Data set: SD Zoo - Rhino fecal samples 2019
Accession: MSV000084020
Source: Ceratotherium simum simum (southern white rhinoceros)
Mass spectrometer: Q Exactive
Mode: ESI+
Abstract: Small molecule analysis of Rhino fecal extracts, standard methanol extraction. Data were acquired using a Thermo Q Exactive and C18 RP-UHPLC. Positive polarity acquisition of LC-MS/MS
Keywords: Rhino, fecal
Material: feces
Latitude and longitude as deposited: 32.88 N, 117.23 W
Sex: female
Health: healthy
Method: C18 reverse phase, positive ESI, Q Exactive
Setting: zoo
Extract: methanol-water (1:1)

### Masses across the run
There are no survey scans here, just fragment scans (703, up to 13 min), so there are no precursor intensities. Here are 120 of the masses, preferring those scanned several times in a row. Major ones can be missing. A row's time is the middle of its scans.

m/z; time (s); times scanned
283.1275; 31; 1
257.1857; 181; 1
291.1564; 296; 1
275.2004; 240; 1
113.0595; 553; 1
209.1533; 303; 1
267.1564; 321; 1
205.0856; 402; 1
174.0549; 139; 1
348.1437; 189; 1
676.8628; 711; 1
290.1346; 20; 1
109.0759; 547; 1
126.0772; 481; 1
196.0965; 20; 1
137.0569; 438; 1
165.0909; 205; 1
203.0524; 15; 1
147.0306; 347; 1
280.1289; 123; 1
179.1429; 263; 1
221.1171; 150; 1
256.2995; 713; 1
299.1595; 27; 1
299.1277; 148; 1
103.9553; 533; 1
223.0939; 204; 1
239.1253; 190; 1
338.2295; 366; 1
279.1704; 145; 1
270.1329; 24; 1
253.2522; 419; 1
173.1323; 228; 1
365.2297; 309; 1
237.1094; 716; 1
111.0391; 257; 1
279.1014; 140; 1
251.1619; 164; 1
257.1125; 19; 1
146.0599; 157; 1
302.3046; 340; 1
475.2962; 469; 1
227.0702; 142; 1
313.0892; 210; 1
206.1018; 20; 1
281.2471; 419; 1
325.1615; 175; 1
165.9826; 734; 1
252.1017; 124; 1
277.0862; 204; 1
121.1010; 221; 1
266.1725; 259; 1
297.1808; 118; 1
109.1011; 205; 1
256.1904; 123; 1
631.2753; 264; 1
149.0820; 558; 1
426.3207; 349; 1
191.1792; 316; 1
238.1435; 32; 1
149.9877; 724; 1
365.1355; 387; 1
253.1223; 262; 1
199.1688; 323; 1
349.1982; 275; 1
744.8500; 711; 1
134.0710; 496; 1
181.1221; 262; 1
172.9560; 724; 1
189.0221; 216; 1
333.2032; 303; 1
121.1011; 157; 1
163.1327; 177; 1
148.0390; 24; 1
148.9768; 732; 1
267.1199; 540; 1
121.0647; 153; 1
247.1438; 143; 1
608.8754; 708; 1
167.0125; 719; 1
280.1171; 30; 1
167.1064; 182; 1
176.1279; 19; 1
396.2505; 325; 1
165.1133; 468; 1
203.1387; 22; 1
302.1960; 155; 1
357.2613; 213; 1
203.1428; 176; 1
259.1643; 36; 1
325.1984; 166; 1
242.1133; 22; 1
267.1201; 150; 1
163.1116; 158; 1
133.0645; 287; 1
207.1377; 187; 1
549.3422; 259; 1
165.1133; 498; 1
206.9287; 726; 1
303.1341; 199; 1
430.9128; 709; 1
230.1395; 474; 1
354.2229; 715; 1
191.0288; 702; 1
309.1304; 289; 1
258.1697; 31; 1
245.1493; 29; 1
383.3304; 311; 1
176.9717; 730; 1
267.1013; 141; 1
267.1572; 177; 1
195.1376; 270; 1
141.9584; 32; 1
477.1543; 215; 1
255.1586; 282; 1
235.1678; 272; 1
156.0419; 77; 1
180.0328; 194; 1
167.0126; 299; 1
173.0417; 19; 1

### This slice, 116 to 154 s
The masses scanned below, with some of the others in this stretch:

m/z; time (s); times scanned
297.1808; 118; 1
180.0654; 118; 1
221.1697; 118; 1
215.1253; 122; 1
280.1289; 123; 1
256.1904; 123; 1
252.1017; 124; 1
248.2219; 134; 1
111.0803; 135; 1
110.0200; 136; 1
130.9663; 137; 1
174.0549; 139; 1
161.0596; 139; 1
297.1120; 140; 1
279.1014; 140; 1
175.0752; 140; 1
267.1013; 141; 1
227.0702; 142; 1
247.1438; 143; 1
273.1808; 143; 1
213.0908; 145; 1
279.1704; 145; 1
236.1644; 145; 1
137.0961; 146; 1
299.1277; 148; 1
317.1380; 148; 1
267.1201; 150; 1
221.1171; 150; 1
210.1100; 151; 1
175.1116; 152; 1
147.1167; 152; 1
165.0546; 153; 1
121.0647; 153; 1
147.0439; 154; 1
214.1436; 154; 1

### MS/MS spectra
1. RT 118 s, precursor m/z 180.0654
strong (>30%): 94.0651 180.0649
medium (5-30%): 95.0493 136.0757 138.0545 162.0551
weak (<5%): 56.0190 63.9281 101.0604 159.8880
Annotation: 4-Acetamidobenzoic acid, CC(=O)Nc1ccc(C(=O)O)cc1; C9H9NO3, [M+H]+. No standard was run. Estimated probability 0.90.
Peak formulas, by exact mass: m/z 94.0651 C6H8N+ loss of C3H2O3; m/z 95.0493 C6H7O+ loss of C3H3NO2; m/z 136.0757 C8H10NO+ loss of CO2; m/z 138.0545 C7H8NO2+ loss of C2H2O; m/z 162.0551 C9H8NO2+ loss of H2O; m/z 180.0649 precursor
Candidates for C9H9NO3 [M+H]+, with the chance of each: 4-Acetamidobenzoic acid, CC(=O)Nc1ccc(C(=O)O)cc1 (0.90); not listed (0.10)

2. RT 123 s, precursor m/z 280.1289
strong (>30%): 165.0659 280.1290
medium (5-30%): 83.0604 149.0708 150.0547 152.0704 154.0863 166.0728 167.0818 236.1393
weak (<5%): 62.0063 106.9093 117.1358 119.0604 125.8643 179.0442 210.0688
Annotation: C13H18N3O4+ fits the precursor's mass; [M+H]+ of C13H17N3O4. Structure not assigned.
Peak formulas, by exact mass: m/z 83.0604 C4H7N2+ loss of C9H11NO4; m/z 119.0604 C7H7N2+ loss of C6H11NO4; m/z 149.0708 C8H9N2O+ loss of C5H9NO3; m/z 150.0547 C8H8NO2+ loss of C5H10N2O2; m/z 152.0704 C8H10NO2+ loss of C5H8N2O2; m/z 154.0863 C8H12NO2+ loss of C5H6N2O2; m/z 165.0659 C8H9N2O2+ loss of C5H9NO2; m/z 166.0728 C8H10N2O2+•; m/z 167.0818 C8H11N2O2+ loss of C5H7NO2; m/z 179.0442 C8H7N2O3+ loss of C5H11NO; m/z 236.1393 C12H18N3O2+ loss of CO2; m/z 280.1290 precursor

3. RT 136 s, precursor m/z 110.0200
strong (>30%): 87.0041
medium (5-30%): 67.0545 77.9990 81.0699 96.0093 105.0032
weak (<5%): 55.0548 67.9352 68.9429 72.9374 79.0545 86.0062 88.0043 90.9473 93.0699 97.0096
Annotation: Likely inorganic or metal-containing ion. A better scan would help confirm this. Estimated probability 0.90.

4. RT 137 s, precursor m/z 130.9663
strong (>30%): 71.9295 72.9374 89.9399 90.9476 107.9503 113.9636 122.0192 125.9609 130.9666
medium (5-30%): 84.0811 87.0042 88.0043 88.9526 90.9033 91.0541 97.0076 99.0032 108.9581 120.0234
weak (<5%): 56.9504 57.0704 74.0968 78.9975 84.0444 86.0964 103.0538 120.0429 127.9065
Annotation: Reads as iron adduct ion (FeC2H5NO2+). Estimated probability 0.97.

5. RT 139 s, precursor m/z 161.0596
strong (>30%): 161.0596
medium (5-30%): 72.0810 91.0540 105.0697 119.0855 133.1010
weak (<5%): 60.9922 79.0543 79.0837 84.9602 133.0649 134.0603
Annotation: Composition C10H9O2+; not identified further.

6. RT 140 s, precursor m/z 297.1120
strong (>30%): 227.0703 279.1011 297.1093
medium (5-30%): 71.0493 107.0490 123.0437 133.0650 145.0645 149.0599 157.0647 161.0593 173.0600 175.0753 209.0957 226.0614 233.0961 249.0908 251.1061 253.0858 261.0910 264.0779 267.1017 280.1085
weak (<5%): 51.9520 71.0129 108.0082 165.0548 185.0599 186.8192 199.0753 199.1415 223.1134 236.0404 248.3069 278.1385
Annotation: Composition C18H17O4+; not identified further. Estimated probability 1.00.
Peak formulas, by exact mass: m/z 71.0129 C3H3O2+; m/z 71.0493 C4H7O+; m/z 107.0490 C7H7O+ loss of C11H10O3; m/z 123.0437 C7H7O2+ loss of C11H10O2; m/z 133.0650 C9H9O+ loss of C9H8O3; m/z 145.0645 C10H9O+ loss of C8H8O3; m/z 149.0599 C9H9O2+ loss of C9H8O2; m/z 157.0647 C11H9O+ loss of C7H8O3; m/z 161.0593 C10H9O2+ loss of C8H8O2; m/z 165.0548 C9H9O3+ loss of C9H8O; m/z 173.0600 C11H9O2+ loss of C7H8O2; m/z 175.0753 C11H11O2+ loss of C7H6O2; m/z 209.0957 C15H13O+ loss of C3H4O3; m/z 227.0703 C14H11O3+ loss of C4H6O; m/z 233.0961 C17H13O+ loss of CH2O2 + H2O; m/z 249.0908 C17H13O2+ loss of CH4O2; m/z 251.1061 C17H15O2+ loss of CH2O2; m/z 253.0858 C16H13O3+ loss of C2H4O; m/z 261.0910 C18H13O2+ loss of 2 H2O; m/z 264.0779 C17H12O3+•; m/z 267.1017 C17H15O3+ loss of CH2O; m/z 279.1011 C18H15O3+ loss of H2O; m/z 297.1093 precursor

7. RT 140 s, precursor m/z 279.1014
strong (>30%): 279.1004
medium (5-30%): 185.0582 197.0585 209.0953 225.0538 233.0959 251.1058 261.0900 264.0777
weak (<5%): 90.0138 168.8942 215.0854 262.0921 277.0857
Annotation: Composition C18H15O3+; not identified further. Estimated probability 1.00.
Peak formulas, by exact mass: m/z 209.0953 C15H13O+ loss of C3H2O2; m/z 215.0854 C17H11+ loss of CH2O2 + H2O; m/z 225.0538 C14H9O3+ loss of C4H6; m/z 233.0959 C17H13O+ loss of CH2O2; m/z 251.1058 C17H15O2+ loss of CO; m/z 261.0900 C18H13O2+ loss of H2O; m/z 264.0777 C17H12O3+•; m/z 279.1004 precursor

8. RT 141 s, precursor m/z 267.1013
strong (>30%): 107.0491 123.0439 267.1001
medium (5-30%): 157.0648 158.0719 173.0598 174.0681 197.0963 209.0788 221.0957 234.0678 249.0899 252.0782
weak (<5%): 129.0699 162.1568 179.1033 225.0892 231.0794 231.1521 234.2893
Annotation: Composition C17H15O3+; not identified further. Estimated probability 1.00.
Peak formulas, by exact mass: m/z 107.0491 C7H7O+ loss of C10H8O2; m/z 123.0439 C7H7O2+ loss of C10H8O; m/z 129.0699 C10H9+ loss of C7H6O3; m/z 157.0648 C11H9O+ loss of C6H6O2; m/z 158.0719 C11H10O+•; m/z 173.0598 C11H9O2+ loss of C6H6O; m/z 197.0963 C14H13O+ loss of C3H2O2; m/z 221.0957 C16H13O+ loss of CH2O2; m/z 231.0794 C17H11O+ loss of 2 H2O; m/z 234.0678 C16H10O2+•; m/z 249.0899 C17H13O2+ loss of H2O; m/z 252.0782 C16H12O3+•; m/z 267.1001 precursor

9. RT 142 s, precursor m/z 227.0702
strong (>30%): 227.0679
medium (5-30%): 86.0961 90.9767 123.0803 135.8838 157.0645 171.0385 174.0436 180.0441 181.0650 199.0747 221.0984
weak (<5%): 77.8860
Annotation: Mass differences fit CO to 199.0747, CH2O2 to 181.0650. Fragments with one fitting formula: 86.0961 C5H12N+. Possible markers: 86.0961 (leucine or isoleucine immonium). No confident formula. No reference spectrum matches.

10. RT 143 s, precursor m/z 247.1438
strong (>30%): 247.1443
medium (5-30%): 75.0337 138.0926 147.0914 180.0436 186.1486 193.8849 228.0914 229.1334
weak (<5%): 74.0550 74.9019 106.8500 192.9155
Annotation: Tentative composition C14H19N2O2+.

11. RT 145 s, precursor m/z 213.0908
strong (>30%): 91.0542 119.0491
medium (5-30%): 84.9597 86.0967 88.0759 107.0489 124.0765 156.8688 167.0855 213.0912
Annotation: [M+H]+ of C14H12O2; best candidate, uncertain: stilbene-4,4'-diol, Oc1ccc(C=Cc2ccc(O)cc2)cc1. Estimated probability 0.53. Likely class: Stilbenes.
Peak formulas, by exact mass: m/z 91.0542 C7H7+ loss of C7H6O2; m/z 107.0489 C7H7O+ loss of C7H6O; m/z 119.0491 C8H7O+ loss of C6H6O; m/z 167.0855 C13H11+ loss of CH2O2; m/z 213.0912 precursor
Candidates for C14H12O2 [M+H]+, with the chance of each: stilbene-4,4'-diol, Oc1ccc(C=Cc2ccc(O)cc2)cc1 (0.53); 3-[(E)-2-(4-hydroxyphenyl)ethenyl]phenol, Oc1ccc(C=Cc2cccc(O)c2)cc1 (0.05); not listed (0.42)

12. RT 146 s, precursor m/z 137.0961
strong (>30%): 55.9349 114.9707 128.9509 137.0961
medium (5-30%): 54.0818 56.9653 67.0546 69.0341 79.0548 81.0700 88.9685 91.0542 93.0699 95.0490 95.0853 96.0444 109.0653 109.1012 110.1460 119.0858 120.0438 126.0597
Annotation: Composition C9H13O+; not identified further.

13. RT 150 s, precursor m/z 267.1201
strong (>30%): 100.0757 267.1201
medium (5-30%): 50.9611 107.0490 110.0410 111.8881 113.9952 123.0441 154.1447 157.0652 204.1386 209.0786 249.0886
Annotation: Tentative composition C12H20NaO5+. Another ion of the same compound would help confirm this.

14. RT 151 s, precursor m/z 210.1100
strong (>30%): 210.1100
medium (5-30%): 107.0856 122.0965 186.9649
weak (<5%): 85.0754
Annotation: Tentative composition C9H17NNaO3+. Another ion of the same compound would help confirm this. Estimated probability 0.68.
Peak formulas, by exact mass: m/z 107.0856 C8H11+; m/z 122.0965 C8H12N+; m/z 210.1100 precursor

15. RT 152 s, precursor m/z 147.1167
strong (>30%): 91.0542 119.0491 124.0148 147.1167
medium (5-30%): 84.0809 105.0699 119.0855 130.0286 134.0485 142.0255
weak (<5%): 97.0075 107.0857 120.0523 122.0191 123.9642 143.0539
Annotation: Composition C11H15+; not identified further. May be an in-source fragment. Much of the strong signal is not assigned to this ion.

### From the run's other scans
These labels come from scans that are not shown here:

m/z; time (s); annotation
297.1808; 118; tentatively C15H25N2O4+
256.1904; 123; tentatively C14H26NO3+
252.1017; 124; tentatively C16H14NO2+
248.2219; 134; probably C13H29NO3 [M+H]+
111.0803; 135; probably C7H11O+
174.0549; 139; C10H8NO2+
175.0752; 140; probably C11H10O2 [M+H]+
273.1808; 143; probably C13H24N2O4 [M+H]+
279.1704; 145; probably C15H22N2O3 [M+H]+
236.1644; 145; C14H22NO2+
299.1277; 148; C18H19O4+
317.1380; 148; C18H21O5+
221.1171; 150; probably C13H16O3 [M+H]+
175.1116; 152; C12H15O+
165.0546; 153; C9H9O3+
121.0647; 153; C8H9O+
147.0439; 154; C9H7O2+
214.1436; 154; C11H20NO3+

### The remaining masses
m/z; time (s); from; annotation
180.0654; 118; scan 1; 4-Acetamidobenzoic acid, C9H9NO3 [M+H]+
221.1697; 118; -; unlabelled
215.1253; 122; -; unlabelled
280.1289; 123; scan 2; probably C13H17N3O4 [M+H]+
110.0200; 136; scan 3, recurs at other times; probably an inorganic or metal-containing ion (perhaps background, or a peak's tail)
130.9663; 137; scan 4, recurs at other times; probably an iron adduct ion (perhaps background, or a peak's tail)
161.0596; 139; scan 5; probably C10H9O2+
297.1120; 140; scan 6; C18H17O4+
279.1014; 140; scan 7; C18H15O3+
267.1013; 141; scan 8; C17H15O3+
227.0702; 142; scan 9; unlabelled
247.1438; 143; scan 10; tentatively C14H19N2O2+
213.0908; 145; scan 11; tentatively stilbene-4,4'-diol, C14H12O2 [M+H]+
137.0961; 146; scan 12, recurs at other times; probably C9H13O+ (perhaps background, or a peak's tail)
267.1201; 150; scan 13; tentatively C12H20NaO5+
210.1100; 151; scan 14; tentatively C9H17NNaO3+
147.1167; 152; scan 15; probably C11H15+ (the spectrum may be mixed)